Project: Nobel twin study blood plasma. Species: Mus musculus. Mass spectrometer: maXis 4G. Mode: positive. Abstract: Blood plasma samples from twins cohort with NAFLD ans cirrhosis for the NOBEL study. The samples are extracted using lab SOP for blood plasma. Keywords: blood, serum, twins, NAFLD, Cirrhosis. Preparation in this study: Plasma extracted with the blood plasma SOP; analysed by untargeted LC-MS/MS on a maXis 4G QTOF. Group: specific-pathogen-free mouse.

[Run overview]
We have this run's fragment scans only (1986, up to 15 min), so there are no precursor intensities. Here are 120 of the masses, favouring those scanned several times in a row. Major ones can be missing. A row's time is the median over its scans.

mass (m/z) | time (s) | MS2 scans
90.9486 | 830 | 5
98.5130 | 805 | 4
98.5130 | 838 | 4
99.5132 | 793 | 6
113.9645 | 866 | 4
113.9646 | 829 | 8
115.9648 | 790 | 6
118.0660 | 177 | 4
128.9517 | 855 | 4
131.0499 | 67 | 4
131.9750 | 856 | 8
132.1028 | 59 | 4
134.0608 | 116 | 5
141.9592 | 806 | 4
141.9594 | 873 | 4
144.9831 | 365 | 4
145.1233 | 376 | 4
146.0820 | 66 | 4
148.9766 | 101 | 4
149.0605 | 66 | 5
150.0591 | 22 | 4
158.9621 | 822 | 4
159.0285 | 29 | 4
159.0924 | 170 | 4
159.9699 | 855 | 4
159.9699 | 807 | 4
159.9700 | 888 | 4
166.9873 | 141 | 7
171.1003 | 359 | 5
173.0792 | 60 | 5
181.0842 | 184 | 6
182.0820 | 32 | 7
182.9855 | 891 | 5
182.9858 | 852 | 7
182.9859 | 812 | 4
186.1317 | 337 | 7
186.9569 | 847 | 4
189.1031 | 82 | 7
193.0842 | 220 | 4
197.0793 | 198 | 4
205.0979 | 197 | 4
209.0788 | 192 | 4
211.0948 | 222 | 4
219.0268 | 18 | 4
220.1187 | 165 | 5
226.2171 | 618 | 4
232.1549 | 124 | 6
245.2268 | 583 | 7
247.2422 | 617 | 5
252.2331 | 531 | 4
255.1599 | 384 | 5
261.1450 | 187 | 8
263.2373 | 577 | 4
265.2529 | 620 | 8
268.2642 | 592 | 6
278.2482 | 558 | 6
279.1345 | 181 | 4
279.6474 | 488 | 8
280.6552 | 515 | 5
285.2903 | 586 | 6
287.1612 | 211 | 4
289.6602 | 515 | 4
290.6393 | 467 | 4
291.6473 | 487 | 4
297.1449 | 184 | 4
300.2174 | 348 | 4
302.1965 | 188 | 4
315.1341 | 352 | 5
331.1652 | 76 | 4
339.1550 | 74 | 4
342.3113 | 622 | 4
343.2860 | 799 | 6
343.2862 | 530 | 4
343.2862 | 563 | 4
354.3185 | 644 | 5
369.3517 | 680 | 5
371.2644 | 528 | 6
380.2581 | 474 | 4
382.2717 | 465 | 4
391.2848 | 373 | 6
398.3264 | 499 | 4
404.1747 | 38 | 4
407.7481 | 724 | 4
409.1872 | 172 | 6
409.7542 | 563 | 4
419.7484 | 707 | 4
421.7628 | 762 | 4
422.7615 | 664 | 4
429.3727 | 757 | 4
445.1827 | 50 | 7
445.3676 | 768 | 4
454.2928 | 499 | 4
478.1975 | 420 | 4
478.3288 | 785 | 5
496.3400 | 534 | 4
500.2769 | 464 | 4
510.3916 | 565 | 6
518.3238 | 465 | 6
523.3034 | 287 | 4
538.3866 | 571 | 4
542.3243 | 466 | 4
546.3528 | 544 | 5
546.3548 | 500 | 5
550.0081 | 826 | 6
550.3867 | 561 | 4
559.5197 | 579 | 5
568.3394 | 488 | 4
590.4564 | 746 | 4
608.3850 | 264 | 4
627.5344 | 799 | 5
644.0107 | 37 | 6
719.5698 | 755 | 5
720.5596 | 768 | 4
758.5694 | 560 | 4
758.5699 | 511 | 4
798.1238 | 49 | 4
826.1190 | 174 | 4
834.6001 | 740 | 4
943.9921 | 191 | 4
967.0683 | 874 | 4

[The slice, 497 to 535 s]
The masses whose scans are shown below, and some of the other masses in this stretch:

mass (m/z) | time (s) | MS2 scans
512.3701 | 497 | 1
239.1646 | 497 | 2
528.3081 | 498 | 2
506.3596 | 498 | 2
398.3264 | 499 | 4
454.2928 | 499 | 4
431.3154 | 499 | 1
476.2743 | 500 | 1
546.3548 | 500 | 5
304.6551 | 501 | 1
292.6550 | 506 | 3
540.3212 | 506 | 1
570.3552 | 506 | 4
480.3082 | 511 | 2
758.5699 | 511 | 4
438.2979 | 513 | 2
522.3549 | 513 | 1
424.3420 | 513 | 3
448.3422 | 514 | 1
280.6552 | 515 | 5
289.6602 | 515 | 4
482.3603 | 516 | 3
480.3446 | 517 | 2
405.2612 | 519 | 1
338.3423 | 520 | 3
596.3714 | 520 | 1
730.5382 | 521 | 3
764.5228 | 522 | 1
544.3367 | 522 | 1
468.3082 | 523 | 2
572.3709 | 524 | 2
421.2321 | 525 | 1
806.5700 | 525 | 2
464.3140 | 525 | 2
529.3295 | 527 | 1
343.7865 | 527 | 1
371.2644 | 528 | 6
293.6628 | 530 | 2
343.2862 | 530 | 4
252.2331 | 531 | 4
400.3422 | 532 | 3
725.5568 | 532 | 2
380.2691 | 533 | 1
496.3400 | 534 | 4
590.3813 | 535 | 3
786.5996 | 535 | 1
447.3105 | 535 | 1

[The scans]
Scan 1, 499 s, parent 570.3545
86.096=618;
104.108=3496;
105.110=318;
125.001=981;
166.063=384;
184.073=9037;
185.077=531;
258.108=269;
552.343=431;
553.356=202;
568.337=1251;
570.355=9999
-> [M+H]+ of LPC 22:5, C30H52NO7P (rule-based lipid annotation).
Fragment ions:
- 104.108 C5H14NO+
- 125.001 C2H6O4P+
- 166.063 C5H13NO3P+
- 184.073 C5H15NO4P+
- 570.355 C30H53NO7P+ (precursor)

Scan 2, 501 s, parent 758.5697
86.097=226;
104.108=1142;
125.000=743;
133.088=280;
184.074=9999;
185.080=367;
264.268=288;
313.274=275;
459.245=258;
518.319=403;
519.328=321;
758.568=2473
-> Fragments are those of a phosphatidylcholine. Mass fits PC 34:2, C42H80NO8P, as [M+H]+. Sum composition; the individual chains are not resolved.
Fragment ions:
- 104.108 C5H14NO+
- 125.000 C2H6O4P+
- 184.074 C5H15NO4P+
- 758.568 C42H81NO8P+ (precursor)

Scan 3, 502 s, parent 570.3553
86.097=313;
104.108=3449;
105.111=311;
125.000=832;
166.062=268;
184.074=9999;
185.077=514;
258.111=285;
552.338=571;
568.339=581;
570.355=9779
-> [M+H]+ of LPC 22:5, C30H52NO7P (rule-based lipid annotation).
Fragment ions:
- 104.108 C5H14NO+
- 125.000 C2H6O4P+
- 184.074 C5H15NO4P+
- 570.355 C30H53NO7P+ (precursor)

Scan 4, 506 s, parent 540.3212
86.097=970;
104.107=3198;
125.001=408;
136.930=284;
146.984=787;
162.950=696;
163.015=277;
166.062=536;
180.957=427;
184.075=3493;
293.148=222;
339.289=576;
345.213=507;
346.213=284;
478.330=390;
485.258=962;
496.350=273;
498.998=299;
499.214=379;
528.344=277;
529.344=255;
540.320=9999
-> Fragments with one fitting formula: 104.107 C5H14NO+, 86.097 C5H12N+. Possible markers: 104.107 (choline).

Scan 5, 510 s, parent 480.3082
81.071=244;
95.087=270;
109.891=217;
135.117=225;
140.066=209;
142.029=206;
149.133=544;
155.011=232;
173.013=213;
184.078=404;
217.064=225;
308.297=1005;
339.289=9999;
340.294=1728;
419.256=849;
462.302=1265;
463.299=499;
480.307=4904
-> Level 3: LPE 18:1 | C23H46NO7P | [M+H]+.
Fragment ions:
- 149.133 C11H17+
- 308.297 C20H38NO+
- 339.289 C21H39O3+
- 419.256 C21H40O6P+ loss of C2H7NO
- 462.302 C23H45NO6P+ loss of H2O
- 480.307 C23H47NO7P+ (precursor)

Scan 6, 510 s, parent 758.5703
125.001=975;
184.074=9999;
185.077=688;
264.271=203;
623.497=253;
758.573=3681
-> Lipid: PC 34:2 (C42H80NO8P, [M+H]+). Only the total of carbons and double bonds is known.
Fragment ions:
- 125.001 C2H6O4P+
- 184.074 C5H15NO4P+
- 758.573 C42H81NO8P+ (precursor)

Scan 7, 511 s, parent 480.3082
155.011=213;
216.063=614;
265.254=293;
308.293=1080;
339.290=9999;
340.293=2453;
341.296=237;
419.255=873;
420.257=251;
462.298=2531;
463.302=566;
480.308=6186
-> lysophosphatidylethanolamine; LPE 18:1; C23H46NO7P; [M+H]+.
Fragment ions:
- 339.290 C21H39O3+
- 480.308 C23H47NO7P+ (precursor)

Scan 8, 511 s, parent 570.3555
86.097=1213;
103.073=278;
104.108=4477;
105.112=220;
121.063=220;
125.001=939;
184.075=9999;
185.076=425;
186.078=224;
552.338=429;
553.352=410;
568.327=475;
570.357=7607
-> lysophosphatidylcholine; LPC 22:5; C30H52NO7P; [M+H]+. Double-bond position and branching are not determined.
Fragment ions:
- 86.097 C5H12N+
- 104.108 C5H14NO+
- 125.001 C2H6O4P+
- 184.075 C5H15NO4P+
- 570.357 C30H53NO7P+ (precursor)

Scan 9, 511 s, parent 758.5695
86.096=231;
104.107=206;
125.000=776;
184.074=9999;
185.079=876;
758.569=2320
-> [M+H]+ of PC 34:2, C42H80NO8P (rule-based lipid annotation).
Fragment ions:
- 125.000 C2H6O4P+
- 184.074 C5H15NO4P+
- 758.569 C42H81NO8P+ (precursor)

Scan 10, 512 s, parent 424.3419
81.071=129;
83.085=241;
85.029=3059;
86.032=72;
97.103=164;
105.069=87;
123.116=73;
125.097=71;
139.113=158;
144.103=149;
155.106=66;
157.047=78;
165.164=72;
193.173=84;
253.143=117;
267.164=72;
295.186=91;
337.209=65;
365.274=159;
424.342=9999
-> Fragments are those of a acylcarnitine. Mass fits CAR 18:2, C25H45NO4, as [M+H]+.
Fragment ions:
- 81.071 C6H9+
- 85.029 C4H5O2+
- 139.113 C9H15O+
- 144.103 C7H14NO2+
- 424.342 C25H46NO4+ (precursor)

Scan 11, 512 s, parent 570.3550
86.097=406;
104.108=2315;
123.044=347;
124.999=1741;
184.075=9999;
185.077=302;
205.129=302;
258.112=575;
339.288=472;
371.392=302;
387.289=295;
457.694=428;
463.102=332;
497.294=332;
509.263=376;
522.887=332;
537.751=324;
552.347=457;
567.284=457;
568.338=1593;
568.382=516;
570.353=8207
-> Lipid: LPC 22:5 (C30H52NO7P, [M+H]+).
Fragment ions:
- 86.097 C5H12N+
- 104.108 C5H14NO+
- 184.075 C5H15NO4P+
- 258.112 C8H21NO6P+
- 552.347 C30H51NO6P+ loss of H2O
- 570.353 C30H53NO7P+ (precursor)

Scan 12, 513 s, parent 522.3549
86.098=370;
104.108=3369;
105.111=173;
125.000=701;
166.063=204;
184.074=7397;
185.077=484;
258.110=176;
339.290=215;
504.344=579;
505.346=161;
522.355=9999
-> LPC 18:1, C26H52NO7P, [M+H]+; lysophosphatidylcholine by its class-specific fragments.
Fragment ions:
- 86.098 C5H12N+
- 104.108 C5H14NO+
- 125.000 C2H6O4P+
- 184.074 C5H15NO4P+
- 522.355 C26H53NO7P+ (precursor)

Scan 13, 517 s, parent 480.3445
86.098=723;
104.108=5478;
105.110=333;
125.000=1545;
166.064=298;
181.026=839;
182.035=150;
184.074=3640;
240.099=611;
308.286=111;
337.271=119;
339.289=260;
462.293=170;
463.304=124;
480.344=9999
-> Ion C24H51NO6P+, likely [M+H]+ of C24H50NO6P; structure open. (p = 0.97). Class: Glycerophospholipids.
Fragment ions:
- 104.108 C5H14NO+
- 125.000 C2H6O4P+
- 166.064 C5H13NO3P+
- 181.026 C5H10O5P+
- 184.074 C5H15NO4P+
- 480.344 C24H51NO6P+ (precursor)

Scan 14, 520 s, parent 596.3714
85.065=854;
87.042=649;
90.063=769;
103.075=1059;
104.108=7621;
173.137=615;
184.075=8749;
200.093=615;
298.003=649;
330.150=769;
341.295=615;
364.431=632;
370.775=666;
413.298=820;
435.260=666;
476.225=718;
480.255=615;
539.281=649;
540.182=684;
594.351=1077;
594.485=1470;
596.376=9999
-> Lipid: LPC 24:6 (C32H54NO7P, [M+H]+).
Fragment ions:
- 85.065 C5H9O+
- 104.108 C5H14NO+
- 184.075 C5H15NO4P+
- 200.093 C9H14NO4+
- 480.255 C25H39NO6P+
- 596.376 C32H55NO7P+ (precursor)

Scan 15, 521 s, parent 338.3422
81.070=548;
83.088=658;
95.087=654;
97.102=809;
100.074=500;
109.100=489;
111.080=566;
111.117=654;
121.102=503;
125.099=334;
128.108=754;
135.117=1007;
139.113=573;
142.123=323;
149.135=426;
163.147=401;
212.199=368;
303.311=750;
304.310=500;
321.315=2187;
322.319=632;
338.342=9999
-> Ion C22H44NO+, likely [M+H]+ of C22H43NO; structure open. (p = 0.91). Class: Fatty Acyls.
Fragment ions:
- 81.070 C6H9+
- 95.087 C7H11+
- 97.102 C7H13+
- 111.080 C7H11O+
- 111.117 C8H15+
- 121.102 C9H13+
- 128.108 C7H14NO+
- 135.117 C10H15+
- 139.113 C9H15O+
- 142.123 C8H16NO+
- 321.315 C22H41O+ loss of NH3
- 338.342 C22H44NO+ (precursor)

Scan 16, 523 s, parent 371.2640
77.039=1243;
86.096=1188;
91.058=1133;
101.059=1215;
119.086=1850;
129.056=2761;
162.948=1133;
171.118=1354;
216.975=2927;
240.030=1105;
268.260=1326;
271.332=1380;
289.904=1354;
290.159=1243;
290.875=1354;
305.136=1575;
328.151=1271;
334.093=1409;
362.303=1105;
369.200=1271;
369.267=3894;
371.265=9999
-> Fragments with one fitting formula: 171.118 C13H15+, 119.086 C9H11+, 86.096 C5H12N+, 77.039 C6H5+. Possible markers: 86.096 (leucine or isoleucine immonium).

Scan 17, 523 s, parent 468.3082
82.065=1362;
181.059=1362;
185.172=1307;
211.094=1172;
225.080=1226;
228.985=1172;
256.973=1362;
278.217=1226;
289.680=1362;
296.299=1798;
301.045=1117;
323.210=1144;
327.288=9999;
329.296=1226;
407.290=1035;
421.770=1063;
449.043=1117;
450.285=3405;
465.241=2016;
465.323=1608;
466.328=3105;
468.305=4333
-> Tentative composition C22H47NO7P+.

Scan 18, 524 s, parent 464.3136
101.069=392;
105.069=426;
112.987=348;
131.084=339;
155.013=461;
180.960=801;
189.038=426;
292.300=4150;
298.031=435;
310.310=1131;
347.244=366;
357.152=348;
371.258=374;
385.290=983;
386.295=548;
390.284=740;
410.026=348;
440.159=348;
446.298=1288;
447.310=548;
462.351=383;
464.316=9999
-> A weak lead: LPE O-18:2, C23H46NO6P, [M+H]+.

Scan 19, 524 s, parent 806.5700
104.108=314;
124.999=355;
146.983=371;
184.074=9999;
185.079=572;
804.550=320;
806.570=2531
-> Ion C46H81NO8P+, likely [M+H]+ of C46H80NO8P; structure open. (p = 0.91).
Fragment ions:
- 184.074 C5H15NO4P+
- 806.570 C46H81NO8P+ (precursor)

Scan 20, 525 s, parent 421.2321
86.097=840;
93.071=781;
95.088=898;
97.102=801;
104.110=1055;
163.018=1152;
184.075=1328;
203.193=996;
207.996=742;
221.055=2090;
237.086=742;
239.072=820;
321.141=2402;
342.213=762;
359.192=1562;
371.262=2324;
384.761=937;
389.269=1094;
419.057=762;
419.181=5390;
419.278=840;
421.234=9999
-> Fragments with one fitting formula: 97.102 C7H13+, 93.071 C7H9+, 86.097 C5H12N+.

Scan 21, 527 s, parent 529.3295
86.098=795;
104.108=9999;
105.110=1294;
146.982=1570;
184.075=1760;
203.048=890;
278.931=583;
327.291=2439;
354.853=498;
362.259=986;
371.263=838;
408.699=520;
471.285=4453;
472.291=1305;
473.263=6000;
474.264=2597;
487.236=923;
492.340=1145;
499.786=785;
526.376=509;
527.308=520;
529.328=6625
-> Tentative composition C26H51NaO7P+. This ion alone may not settle the call.

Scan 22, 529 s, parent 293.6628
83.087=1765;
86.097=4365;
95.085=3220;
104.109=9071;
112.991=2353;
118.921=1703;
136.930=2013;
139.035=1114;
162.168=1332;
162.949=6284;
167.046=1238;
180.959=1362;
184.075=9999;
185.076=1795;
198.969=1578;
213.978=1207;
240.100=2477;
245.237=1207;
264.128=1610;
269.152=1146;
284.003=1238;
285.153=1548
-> Fragments with one fitting formula: 86.097 C5H12N+.

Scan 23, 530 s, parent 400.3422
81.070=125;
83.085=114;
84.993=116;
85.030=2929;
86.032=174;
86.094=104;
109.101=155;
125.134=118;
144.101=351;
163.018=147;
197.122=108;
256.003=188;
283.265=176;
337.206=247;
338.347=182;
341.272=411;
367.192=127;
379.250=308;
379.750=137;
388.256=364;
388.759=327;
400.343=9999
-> The ion is C23H46NO4+. (p = 1.00). Class: Fatty Acyls.
Fragment ions:
- 81.070 C6H9+
- 85.030 C4H5O2+
- 109.101 C8H13+
- 283.265 C18H35O2+
- 341.272 C20H37O4+ loss of C3H9N
- 400.343 C23H46NO4+ (precursor)

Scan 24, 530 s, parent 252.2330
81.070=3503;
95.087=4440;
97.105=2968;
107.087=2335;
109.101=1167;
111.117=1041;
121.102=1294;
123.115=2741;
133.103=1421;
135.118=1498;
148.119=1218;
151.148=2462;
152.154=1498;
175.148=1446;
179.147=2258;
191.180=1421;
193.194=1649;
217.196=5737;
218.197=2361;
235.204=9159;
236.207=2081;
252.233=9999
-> Tentative composition C16H30NO+. A better scan would help confirm this.

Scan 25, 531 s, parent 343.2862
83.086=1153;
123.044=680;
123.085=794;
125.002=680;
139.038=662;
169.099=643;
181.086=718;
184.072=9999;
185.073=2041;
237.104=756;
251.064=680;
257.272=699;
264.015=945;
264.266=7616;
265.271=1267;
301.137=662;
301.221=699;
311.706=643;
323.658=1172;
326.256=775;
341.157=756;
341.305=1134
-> Fragments with one fitting formula: 83.086 C6H11+.

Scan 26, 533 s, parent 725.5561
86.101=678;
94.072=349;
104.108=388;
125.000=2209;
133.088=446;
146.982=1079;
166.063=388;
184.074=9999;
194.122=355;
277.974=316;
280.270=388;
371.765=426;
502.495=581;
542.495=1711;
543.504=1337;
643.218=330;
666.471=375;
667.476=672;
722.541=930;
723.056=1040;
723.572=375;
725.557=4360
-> A weak lead: SM 36:4;O2, C41H77N2O6P, [M+H]+. (p = 0.56).
Fragment ions:
- 125.000 C2H6O4P+
- 184.074 C5H15NO4P+
- 542.495 C36H64NO2+
- 725.557 C41H78N2O6P+ (precursor)

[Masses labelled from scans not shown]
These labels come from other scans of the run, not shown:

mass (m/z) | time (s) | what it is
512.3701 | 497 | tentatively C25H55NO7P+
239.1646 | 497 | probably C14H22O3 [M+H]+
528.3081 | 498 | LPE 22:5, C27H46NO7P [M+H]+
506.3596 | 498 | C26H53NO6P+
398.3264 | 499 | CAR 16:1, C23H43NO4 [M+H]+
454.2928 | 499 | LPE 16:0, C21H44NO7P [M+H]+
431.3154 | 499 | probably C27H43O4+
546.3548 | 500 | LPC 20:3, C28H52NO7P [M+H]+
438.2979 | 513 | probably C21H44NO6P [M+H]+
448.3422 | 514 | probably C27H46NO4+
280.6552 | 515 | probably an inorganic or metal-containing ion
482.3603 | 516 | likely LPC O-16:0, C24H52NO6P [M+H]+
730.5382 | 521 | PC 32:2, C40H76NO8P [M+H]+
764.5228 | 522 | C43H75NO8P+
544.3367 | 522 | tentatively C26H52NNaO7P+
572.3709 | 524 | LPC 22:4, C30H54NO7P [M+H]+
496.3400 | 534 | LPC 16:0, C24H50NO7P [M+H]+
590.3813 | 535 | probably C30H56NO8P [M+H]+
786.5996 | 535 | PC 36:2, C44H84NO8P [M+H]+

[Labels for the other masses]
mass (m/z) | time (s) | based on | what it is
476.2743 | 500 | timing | probably [M+Na]+ of the molecule that gives 454.2928 (LPE 16:0)
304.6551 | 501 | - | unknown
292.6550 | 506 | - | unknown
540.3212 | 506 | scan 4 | unknown
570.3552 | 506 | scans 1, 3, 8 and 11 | LPC 22:5, C30H52NO7P [M+H]+
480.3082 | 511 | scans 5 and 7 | LPE 18:1, C23H46NO7P [M+H]+
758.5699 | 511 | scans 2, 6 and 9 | PC 34:2, C42H80NO8P [M+H]+
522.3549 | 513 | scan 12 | LPC 18:1, C26H52NO7P [M+H]+
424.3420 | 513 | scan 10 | CAR 18:2, C25H45NO4 [M+H]+
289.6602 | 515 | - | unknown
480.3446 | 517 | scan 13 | probably C24H50NO6P [M+H]+
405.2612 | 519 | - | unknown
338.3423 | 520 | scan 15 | probably C22H43NO [M+H]+
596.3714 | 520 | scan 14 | LPC 24:6, C32H54NO7P [M+H]+
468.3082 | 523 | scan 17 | tentatively C22H47NO7P+
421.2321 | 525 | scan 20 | unknown
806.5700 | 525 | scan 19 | probably C46H80NO8P [M+H]+
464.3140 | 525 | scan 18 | tentatively LPE O-18:2, C23H46NO6P [M+H]+
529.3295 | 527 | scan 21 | tentatively C26H51NaO7P+
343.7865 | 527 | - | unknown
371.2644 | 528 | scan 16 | unknown
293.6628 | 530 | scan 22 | unknown
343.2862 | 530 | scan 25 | unknown
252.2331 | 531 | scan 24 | tentatively C16H30NO+
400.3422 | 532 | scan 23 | C23H46NO4+
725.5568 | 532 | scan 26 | tentatively SM 36:4;O2, C41H77N2O6P [M+H]+
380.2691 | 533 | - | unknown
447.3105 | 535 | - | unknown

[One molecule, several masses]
- At 499 s, 2 masses probably come from one molecule, LPE 16:0 (C21H44NO7P): 454.2928 [M+H]+ and 476.2743 [M+Na]+.